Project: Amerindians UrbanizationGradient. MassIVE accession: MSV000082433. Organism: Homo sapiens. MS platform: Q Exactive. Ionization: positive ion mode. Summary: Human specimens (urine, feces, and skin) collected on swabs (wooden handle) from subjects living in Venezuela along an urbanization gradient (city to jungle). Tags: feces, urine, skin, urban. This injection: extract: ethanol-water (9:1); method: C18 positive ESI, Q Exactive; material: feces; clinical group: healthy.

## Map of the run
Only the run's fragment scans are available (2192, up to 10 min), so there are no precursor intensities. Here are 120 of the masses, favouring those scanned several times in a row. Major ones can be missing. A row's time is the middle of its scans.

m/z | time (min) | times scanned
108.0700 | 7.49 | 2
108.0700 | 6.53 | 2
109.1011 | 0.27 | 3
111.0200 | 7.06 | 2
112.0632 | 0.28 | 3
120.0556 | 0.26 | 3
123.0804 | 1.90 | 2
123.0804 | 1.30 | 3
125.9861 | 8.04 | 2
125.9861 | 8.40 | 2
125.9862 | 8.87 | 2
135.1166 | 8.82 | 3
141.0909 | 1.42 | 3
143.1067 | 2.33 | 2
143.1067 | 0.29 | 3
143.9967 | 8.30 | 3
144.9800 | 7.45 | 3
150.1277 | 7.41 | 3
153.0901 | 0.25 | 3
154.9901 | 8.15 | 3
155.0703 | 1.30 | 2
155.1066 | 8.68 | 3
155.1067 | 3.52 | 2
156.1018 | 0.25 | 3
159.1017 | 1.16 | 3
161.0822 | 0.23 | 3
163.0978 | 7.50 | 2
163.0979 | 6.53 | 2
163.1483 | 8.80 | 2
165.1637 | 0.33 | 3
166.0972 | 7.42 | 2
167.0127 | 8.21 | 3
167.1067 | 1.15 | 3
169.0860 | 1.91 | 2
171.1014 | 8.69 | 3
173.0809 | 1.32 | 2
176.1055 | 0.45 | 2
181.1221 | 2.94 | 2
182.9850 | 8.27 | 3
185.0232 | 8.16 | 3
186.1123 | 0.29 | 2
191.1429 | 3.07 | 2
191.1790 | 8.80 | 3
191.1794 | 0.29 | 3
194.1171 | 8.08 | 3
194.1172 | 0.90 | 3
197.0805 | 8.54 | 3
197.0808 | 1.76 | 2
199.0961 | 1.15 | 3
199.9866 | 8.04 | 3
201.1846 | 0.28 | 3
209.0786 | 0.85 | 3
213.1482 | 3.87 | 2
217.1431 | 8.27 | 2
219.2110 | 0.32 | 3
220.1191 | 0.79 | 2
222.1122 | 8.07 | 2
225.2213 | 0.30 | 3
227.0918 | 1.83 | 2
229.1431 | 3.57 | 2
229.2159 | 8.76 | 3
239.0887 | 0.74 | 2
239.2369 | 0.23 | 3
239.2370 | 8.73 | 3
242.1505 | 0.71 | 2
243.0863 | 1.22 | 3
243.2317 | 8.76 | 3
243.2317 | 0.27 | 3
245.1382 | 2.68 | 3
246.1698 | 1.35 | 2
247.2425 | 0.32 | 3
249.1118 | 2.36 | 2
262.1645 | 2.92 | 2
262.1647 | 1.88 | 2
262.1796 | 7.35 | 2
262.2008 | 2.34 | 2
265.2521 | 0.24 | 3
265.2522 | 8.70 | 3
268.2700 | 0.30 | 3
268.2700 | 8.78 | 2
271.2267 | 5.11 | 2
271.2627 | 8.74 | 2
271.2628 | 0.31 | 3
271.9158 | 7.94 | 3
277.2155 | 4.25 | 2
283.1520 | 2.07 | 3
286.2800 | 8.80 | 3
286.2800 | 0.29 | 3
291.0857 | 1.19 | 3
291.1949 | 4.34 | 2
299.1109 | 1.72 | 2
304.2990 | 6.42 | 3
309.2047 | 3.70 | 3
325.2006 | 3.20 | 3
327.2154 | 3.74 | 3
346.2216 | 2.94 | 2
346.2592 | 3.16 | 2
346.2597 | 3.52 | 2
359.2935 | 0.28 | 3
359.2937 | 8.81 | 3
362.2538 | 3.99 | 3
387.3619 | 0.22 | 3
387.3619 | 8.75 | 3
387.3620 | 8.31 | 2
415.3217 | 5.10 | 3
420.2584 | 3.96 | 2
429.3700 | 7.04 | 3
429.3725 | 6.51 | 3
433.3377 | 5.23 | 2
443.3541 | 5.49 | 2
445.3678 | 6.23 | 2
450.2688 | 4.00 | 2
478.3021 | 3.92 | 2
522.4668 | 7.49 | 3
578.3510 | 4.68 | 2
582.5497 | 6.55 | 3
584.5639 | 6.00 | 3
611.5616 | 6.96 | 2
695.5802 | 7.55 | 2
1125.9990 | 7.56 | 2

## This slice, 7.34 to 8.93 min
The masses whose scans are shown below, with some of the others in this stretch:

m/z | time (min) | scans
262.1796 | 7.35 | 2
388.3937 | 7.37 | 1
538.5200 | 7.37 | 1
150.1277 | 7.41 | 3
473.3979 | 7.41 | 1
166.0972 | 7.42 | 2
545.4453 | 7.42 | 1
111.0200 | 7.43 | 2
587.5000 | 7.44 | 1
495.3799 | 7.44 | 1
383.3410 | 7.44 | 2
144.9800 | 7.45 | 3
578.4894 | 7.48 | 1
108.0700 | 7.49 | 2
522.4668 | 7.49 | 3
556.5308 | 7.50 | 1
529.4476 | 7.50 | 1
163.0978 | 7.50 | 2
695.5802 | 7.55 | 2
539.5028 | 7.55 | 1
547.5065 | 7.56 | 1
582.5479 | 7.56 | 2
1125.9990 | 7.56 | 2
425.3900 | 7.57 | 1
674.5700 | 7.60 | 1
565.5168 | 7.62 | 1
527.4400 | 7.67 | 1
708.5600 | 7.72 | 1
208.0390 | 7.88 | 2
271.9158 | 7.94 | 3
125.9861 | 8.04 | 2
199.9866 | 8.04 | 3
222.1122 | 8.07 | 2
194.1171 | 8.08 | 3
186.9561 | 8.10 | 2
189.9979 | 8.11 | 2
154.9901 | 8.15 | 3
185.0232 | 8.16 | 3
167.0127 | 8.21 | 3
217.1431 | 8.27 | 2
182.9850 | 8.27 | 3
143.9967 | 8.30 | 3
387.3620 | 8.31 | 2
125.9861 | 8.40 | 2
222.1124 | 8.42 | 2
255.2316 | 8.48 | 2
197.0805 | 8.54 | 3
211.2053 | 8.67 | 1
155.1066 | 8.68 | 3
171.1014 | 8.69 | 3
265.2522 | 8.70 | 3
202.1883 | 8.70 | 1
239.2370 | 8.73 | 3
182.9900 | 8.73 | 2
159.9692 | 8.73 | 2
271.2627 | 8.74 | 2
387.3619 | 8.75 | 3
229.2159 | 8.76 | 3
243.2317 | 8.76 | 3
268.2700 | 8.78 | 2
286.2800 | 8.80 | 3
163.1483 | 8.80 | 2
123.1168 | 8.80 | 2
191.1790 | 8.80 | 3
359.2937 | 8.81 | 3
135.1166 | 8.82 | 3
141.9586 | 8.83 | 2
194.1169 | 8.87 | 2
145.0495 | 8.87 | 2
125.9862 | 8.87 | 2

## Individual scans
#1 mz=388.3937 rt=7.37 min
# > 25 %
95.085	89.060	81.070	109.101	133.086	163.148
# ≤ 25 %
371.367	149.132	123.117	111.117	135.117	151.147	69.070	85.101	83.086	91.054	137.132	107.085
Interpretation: Mass differences fit NH3 to 371.367. By mass alone: 163.148 C12H19+, 149.132 C11H17+, 123.117 C9H15+, 111.117 C8H15+, 109.101 C8H13+, 107.085 C8H11+, 95.085 C7H11+, 91.054 C7H7+, 89.060 C4H9O2+, 85.101 C6H13+, 83.086 C6H11+, 81.070 C6H9+, 69.070 C5H9+. No confident formula. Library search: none.

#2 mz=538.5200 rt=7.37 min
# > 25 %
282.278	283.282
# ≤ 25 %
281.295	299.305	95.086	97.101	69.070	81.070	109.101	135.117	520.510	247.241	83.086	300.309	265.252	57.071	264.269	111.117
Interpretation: Probably Cer 34:1;O2, C34H67NO3, as [M+H]+. This scan alone may not settle the call. Confidence 0.85.
Annotated peaks: 57.071 C4H9+ | 69.070 C5H9+ | 81.070 C6H9+ | 83.086 C6H11+ | 95.086 C7H11+ | 97.101 C7H13+ | 109.101 C8H13+ | 111.117 C8H15+ | 247.241 C18H31+ | 264.269 C18H34N+ | 265.252 C18H33O+ | 282.278 C18H36NO+ | 520.510 C34H66NO2+

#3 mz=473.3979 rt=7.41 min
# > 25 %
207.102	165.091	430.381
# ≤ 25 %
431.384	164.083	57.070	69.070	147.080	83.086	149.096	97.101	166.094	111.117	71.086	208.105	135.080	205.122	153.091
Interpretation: [M+H]+ of alpha-TOCHOPHERYL ACETATE (C31H52O3); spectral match. O=C(C)Oc1c(C)c(C)c2c(c1C)CCC(C)(CCCC(C)CCCC(C)CCCC(C)C)O2 The spectrum does not place double bonds or branches. (Lipids and lipid-like molecules / Prenol lipids).
Annotated peaks: 57.070 C4H9+ | 69.070 C5H9+ | 71.086 C5H11+ | 83.086 C6H11+ | 97.101 C7H13+ | 111.117 C8H15+ | 135.080 C9H11O+ | 147.080 C10H11O+ | 149.096 C10H13O+ | 153.091 C9H13O2+ | 165.091 C10H13O2+ | 207.102 C12H15O3+

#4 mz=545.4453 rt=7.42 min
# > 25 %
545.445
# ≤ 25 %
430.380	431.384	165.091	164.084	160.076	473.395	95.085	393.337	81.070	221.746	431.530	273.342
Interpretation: By mass alone: 95.085 C7H11+, 81.070 C6H9+. No confident formula. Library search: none.

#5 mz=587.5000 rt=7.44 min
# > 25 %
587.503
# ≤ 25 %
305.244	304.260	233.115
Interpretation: Composition C36H68NaO4+; not identified further. Confidence 0.91. Likely class: Glycerolipids.
Annotated peaks: 233.115 C12H18NaO3+ | 305.244 C18H34NaO2+ | 587.503 C36H68NaO4+ precursor

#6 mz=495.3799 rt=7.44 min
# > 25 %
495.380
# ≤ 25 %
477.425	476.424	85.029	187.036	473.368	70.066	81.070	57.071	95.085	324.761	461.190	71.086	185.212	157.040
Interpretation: Comes out with scan 3, and the two masses fit one molecule, C31H52O3, as [M+H]+ there and [M+Na]+ here. Going by this scan only: By mass alone: 95.085 C7H11+, 85.029 C4H5O2+, 81.070 C6H9+, 71.086 C5H11+, 70.066 C4H8N+, 57.071 C4H9+. No confident formula. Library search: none.

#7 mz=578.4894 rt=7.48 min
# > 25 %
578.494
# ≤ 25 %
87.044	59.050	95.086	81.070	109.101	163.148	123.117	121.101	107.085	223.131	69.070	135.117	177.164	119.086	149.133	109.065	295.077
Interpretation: By mass alone: 163.148 C12H19+, 149.133 C11H17+, 123.117 C9H15+, 119.086 C9H11+, 109.101 C8H13+, 107.085 C8H11+, 95.086 C7H11+, 87.044 C4H7O2+, 81.070 C6H9+, 69.070 C5H9+, 59.050 C3H7O+. Formula candidates: C39H64NO2+ 0.14; C34H64N3O4+ 0.10. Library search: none.

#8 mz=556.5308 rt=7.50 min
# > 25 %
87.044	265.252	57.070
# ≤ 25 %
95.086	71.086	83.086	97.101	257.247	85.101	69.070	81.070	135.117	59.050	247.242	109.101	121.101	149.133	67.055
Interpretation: Tentatively hexadecanoyl 6-hydroxyoctadecanoate, CCCCCCCCCCCCCCCC(=O)OC(=O)CCCCC(O)CCCCCCCCCCCC or a related isomer (C34H66O4, [M+NH4]+). Confidence 0.50. Likely class: Fatty Acyls.
Annotated peaks: 57.070 C4H9+ | 59.050 C3H7O+ | 67.055 C5H7+ | 69.070 C5H9+ | 71.086 C5H11+ | 81.070 C6H9+ | 83.086 C6H11+ | 85.101 C6H13+ | 87.044 C4H7O2+ | 95.086 C7H11+ | 97.101 C7H13+ | 109.101 C8H13+ | 149.133 C11H17+ | 247.242 C18H31+ | 257.247 C16H33O2+ | 265.252 C18H33O+

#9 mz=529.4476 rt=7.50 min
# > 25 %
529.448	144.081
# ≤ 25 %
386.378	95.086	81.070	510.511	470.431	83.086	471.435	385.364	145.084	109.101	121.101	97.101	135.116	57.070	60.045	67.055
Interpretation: By mass alone: 144.081 C10H10N+, 109.101 C8H13+, 95.086 C7H11+, 83.086 C6H11+, 81.070 C6H9+. No confident formula. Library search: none.

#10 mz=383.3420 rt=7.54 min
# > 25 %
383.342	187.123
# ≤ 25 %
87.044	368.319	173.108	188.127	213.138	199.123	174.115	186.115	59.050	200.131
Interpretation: Composition C26H43N2+; not identified further. Confidence 0.91.
Annotated peaks: 173.108 C11H13N2+ | 187.123 C12H15N2+ | 199.123 C13H15N2+ | 213.138 C14H17N2+ | 368.319 C25H40N2+• | 383.342 C26H43N2+ precursor

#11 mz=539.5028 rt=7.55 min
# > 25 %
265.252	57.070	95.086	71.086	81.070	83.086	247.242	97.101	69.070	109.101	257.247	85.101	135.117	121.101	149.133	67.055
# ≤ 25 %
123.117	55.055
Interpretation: Appears at about the same time as scan 8, and together they fit one molecule, C34H66O4, as [M+NH4]+ there and [M+H]+ here. The ion is then C34H67O4+.
Annotated peaks: 55.055 C4H7+ | 57.070 C4H9+ | 67.055 C5H7+ | 69.070 C5H9+ | 71.086 C5H11+ | 81.070 C6H9+ | 83.086 C6H11+ | 85.101 C6H13+ | 95.086 C7H11+ | 97.101 C7H13+ | 109.101 C8H13+ | 123.117 C9H15+ | 149.133 C11H17+ | 247.242 C18H31+ | 257.247 C16H33O2+ | 265.252 C18H33O+

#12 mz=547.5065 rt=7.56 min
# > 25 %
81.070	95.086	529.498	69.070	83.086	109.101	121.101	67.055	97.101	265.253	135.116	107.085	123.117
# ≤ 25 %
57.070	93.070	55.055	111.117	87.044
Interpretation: Best ion formula, uncertain: C36H67O3+. Another ion of the same compound would help confirm this. Confidence 0.69.
Annotated peaks: 55.055 C4H7+ | 57.070 C4H9+ | 67.055 C5H7+ | 69.070 C5H9+ | 81.070 C6H9+ | 83.086 C6H11+ | 87.044 C4H7O2+ | 93.070 C7H9+ | 95.086 C7H11+ | 97.101 C7H13+ | 107.085 C8H11+ | 109.101 C8H13+ | 111.117 C8H15+ | 123.117 C9H15+ | 265.253 C18H33O+ | 529.498 C36H65O2+

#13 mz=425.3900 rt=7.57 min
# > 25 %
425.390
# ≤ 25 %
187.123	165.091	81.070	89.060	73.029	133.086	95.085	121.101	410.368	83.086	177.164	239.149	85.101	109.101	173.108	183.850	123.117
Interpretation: By mass alone: 123.117 C9H15+, 109.101 C8H13+, 95.085 C7H11+, 89.060 C4H9O2+, 85.101 C6H13+, 83.086 C6H11+, 81.070 C6H9+, 73.029 C3H5O2+. No confident formula. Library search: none.

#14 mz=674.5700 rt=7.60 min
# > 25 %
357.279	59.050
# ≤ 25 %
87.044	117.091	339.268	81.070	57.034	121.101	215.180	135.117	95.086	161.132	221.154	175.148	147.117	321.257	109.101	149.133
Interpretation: C42H76NO5+; most likely C42H72O5 as [M+NH4]+. No structure assigned. Confidence 0.90. Likely class: Steroids and steroid derivatives.
Chance of each structure for C42H72O5 [M+NH4]+: 12% CCCCCCCCC=CCCCCCCCC(=O)OC1CC2CC(O)CCC2(C)C2CCC3(C)C(C(C)CCC(=O)O)CCC3C12 | 6% CCCCCCCCC=CCCCCCCCC(=O)OC1CCC2(C)C(C1)CC(O)C1C2CCC2(C)C(C(C)CCC(=O)O)CCC12 (in silico) | 82% none of these
Annotated peaks: 57.034 C3H5O+ | 59.050 C3H7O+ | 81.070 C6H9+ | 87.044 C4H7O2+ | 95.086 C7H11+ | 109.101 C8H13+ | 117.091 C6H13O2+ | 147.117 C11H15+ | 149.133 C11H17+ | 161.132 C12H17+ | 175.148 C13H19+ | 215.180 C16H23+ | 221.154 C14H21O2+ | 321.257 C24H33+ | 339.268 C24H35O+ | 357.279 C24H37O2+

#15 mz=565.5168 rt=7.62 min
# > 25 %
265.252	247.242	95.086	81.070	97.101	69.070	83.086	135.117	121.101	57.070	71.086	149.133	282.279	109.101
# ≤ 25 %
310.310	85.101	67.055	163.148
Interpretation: Composition C36H69O4+; not identified further. Confidence 1.00. Likely class: Fatty Acyls.
Annotated peaks: 57.070 C4H9+ | 67.055 C5H7+ | 69.070 C5H9+ | 71.086 C5H11+ | 81.070 C6H9+ | 83.086 C6H11+ | 85.101 C6H13+ | 95.086 C7H11+ | 97.101 C7H13+ | 109.101 C8H13+ | 149.133 C11H17+ | 163.148 C12H19+ | 247.242 C18H31+ | 265.252 C18H33O+

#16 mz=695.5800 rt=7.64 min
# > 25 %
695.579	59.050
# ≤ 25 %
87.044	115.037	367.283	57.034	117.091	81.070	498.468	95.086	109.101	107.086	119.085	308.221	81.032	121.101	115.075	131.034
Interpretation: By mass alone: 119.085 C9H11+, 109.101 C8H13+, 107.086 C8H11+, 95.086 C7H11+, 87.044 C4H7O2+, 81.070 C6H9+, 59.050 C3H7O+, 57.034 C3H5O+. No confident formula. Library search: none.

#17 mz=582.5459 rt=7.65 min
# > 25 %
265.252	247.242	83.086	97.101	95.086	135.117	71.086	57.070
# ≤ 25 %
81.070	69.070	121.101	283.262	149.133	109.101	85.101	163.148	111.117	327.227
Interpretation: Tentatively 7-[(Z)-icos-11-enoyl]oxyhexadecanoic acid, CCCCCCCCC=CCCCCCCCCCC(=O)OC(CCCCCCCCC)CCCCCC(=O)O or a related isomer (C36H68O4, [M+NH4]+). Confidence 0.51. Likely class: Fatty Acyls.
Annotated peaks: 57.070 C4H9+ | 69.070 C5H9+ | 71.086 C5H11+ | 81.070 C6H9+ | 83.086 C6H11+ | 85.101 C6H13+ | 95.086 C7H11+ | 97.101 C7H13+ | 109.101 C8H13+ | 111.117 C8H15+ | 149.133 C11H17+ | 163.148 C12H19+ | 247.242 C18H31+ | 265.252 C18H33O+ | 283.262 C18H35O2+

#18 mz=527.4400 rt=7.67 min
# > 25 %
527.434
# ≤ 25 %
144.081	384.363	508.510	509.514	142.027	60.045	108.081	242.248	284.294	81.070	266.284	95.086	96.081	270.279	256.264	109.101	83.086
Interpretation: By mass alone: 144.081 C10H10N+, 109.101 C8H13+, 108.081 C7H10N+, 96.081 C6H10N+, 95.086 C7H11+, 83.086 C6H11+, 81.070 C6H9+, 60.045 C2H6NO+. No confident formula. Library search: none.

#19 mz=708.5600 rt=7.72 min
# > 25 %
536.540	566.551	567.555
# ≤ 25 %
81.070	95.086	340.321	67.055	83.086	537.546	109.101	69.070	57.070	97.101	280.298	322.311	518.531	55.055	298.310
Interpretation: Best ion formula, uncertain: C37H79N3O7P+. Another ion of the same compound would help confirm this. Confidence 0.52.
Annotated peaks: 55.055 C4H7+ | 57.070 C4H9+ | 67.055 C5H7+ | 69.070 C5H9+ | 81.070 C6H9+ | 83.086 C6H11+ | 95.086 C7H11+ | 97.101 C7H13+ | 109.101 C8H13+ | 280.298 C19H38N+ | 298.310 C19H40NO+ | 322.311 C21H40NO+ | 340.321 C21H42NO2+ | 518.531 C35H68NO+ | 536.540 C35H70NO2+

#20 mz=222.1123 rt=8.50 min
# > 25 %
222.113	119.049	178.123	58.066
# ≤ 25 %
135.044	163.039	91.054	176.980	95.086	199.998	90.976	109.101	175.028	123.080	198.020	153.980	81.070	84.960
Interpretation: Composition C12H16NO3+; not identified further. Confidence 1.00.
Chance of each structure for C12H16NO3 [M]+: 9% C[N+](C)(C)CC(=O)c1ccc(C(=O)O)cc1 (in silico) | 7% C[N+](C)(C)C(C(=O)O)C(=O)c1ccccc1 (in silico) | 84% none of these
Annotated peaks: 58.066 C3H8N+ | 91.054 C7H7+ | 95.086 C7H11+ | 109.101 C8H13+ | 119.049 C8H7O+ | 123.080 C8H11O+ | 135.044 C8H7O2+ | 163.039 C9H7O3+ | 178.123 C11H16NO+ | 222.113 C12H16NO3+ precursor

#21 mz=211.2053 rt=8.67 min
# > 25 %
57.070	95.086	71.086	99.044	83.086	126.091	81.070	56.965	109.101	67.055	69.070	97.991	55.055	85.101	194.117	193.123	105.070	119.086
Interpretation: Composition C14H27O+; not identified further. Confidence 0.97.
Annotated peaks: 55.055 C4H7+ | 57.070 C4H9+ | 67.055 C5H7+ | 69.070 C5H9+ | 71.086 C5H11+ | 81.070 C6H9+ | 83.086 C6H11+ | 85.101 C6H13+ | 95.086 C7H11+ | 109.101 C8H13+

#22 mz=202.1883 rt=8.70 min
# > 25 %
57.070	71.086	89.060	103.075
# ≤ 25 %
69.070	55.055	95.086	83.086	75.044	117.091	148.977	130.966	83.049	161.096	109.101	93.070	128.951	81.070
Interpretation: Tentatively Dodecanoic acid, CCCCCCCCCCCC(=O)O or a related isomer (C12H24O2, [M+H]+). Confidence 0.57. Likely class: Fatty Acyls. The selected precursor is its M+1 isotope peak.

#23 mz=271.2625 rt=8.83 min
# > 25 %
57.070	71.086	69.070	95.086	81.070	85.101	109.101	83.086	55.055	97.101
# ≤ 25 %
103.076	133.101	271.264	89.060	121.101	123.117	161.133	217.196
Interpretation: C17H35O2+; most likely C17H34O2 as [M+H]+. No structure assigned. Confidence 0.94. Likely class: Fatty Acyls.
Chance of each structure for C17H34O2 [M+H]+: 30% Methyl hexadecanoate, CCCCCCCCCCCCCCCC(=O)OC | 70% none of these
Annotated peaks: 55.055 C4H7+ | 57.070 C4H9+ | 69.070 C5H9+ | 71.086 C5H11+ | 81.070 C6H9+ | 83.086 C6H11+ | 85.101 C6H13+ | 95.086 C7H11+ | 97.101 C7H13+ | 103.076 C5H11O2+ | 109.101 C8H13+ | 123.117 C9H15+ | 271.264 C17H35O2+ precursor

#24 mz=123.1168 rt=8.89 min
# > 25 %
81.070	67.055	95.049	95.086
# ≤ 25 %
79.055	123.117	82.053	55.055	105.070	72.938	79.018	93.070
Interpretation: Composition C9H15+; not identified further. Confidence 0.98.
Annotated peaks: 55.055 C4H7+ | 67.055 C5H7+ | 79.055 C6H7+ | 81.070 C6H9+ | 95.086 C7H11+ | 123.117 C9H15+ precursor

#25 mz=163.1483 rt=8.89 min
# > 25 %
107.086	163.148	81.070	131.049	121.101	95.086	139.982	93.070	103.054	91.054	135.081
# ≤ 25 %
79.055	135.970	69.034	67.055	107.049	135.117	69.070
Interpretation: Composition C12H19+; not identified further. Confidence 0.99.
Annotated peaks: 67.055 C5H7+ | 69.070 C5H9+ | 79.055 C6H7+ | 81.070 C6H9+ | 91.054 C7H7+ | 93.070 C7H9+ | 95.086 C7H11+ | 107.086 C8H11+ | 163.148 C12H19+ precursor

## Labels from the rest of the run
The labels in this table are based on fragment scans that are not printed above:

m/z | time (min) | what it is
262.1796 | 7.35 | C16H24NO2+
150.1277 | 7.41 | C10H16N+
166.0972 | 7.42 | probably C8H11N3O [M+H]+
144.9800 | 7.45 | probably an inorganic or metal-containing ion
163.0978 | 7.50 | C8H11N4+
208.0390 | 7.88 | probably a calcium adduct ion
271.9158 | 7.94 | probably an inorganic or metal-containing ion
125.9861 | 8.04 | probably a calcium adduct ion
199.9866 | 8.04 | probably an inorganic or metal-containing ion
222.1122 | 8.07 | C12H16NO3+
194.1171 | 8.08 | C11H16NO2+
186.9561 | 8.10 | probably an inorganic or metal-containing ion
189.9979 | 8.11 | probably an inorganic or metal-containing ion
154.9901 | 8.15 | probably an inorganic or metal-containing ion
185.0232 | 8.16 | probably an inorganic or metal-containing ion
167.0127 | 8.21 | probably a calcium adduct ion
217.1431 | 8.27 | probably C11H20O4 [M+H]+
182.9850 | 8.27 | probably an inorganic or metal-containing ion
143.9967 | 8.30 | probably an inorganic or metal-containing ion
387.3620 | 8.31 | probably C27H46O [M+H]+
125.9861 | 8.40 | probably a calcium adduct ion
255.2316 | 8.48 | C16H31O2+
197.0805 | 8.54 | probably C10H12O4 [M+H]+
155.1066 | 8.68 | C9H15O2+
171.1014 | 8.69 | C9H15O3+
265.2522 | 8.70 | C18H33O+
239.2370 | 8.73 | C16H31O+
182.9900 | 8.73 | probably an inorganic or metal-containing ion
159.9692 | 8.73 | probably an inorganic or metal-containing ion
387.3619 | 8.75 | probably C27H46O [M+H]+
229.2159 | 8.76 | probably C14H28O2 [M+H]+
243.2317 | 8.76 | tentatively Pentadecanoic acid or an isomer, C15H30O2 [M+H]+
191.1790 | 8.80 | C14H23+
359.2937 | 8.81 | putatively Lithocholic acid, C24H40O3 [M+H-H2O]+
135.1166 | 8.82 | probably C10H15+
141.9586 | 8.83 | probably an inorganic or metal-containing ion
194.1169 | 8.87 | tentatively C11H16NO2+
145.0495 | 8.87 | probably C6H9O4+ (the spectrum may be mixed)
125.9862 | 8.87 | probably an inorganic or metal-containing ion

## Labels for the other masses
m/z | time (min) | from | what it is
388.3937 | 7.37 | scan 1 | no label
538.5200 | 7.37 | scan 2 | likely Cer 34:1;O2, C34H67NO3 [M+H]+
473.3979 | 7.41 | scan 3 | putatively alpha-TOCHOPHERYL ACETATE or an isomer, C31H52O3 [M+H]+
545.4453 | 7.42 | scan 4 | no label
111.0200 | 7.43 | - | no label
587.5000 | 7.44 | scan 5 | C36H68NaO4+
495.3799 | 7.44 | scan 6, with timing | probably [M+Na]+ of the molecule that gives 473.3979 (putatively alpha-TOCHOPHERYL ACETATE or an isomer)
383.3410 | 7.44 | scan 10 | C26H43N2+
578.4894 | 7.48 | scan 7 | no label
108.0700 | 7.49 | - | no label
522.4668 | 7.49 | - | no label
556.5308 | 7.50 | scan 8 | tentatively hexadecanoyl 6-hydroxyoctadecanoate or an isomer, C34H66O4 [M+NH4]+
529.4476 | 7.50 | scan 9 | no label
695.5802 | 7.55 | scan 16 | no label
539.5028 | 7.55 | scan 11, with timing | probably [M+H]+ of the molecule that gives 556.5308 (tentatively hexadecanoyl 6-hydroxyoctadecanoate or an isomer)
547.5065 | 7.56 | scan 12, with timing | probably [M+H-H2O]+ of the molecule that gives 582.5479 (tentatively 7-[(Z)-icos-11-enoyl]oxyhexadecanoic acid or an isomer)
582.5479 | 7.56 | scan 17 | tentatively 7-[(Z)-icos-11-enoyl]oxyhexadecanoic acid or an isomer, C36H68O4 [M+NH4]+
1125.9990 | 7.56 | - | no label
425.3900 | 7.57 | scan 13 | no label
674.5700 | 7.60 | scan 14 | probably C42H72O5 [M+NH4]+
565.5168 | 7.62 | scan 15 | C36H69O4+
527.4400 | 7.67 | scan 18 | no label
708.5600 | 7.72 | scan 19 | tentatively C37H79N3O7P+
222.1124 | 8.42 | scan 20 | C12H16NO3+
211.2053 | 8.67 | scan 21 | C14H27O+
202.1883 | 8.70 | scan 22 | perhaps an isotope peak of C12H25O2+
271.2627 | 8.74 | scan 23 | probably C17H34O2 [M+H]+
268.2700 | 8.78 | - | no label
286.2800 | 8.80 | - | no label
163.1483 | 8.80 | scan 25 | C12H19+
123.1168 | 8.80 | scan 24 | C9H15+

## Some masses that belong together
- At 7.41 min, 2 masses probably come from one molecule, putatively alpha-TOCHOPHERYL ACETATE or an isomer (C31H52O3): 473.3979 [M+H]+ and 495.3799 [M+Na]+.
- At 7.50 min, 2 masses probably come from one molecule, tentatively hexadecanoyl 6-hydroxyoctadecanoate or an isomer (C34H66O4): 556.5308 [M+NH4]+ and 539.5028 [M+H]+.
- At 7.56 min, 2 masses probably come from one molecule, tentatively 7-[(Z)-icos-11-enoyl]oxyhexadecanoic acid or an isomer (C36H68O4): 582.5479 [M+NH4]+ and 547.5065 [M+H-H2O]+.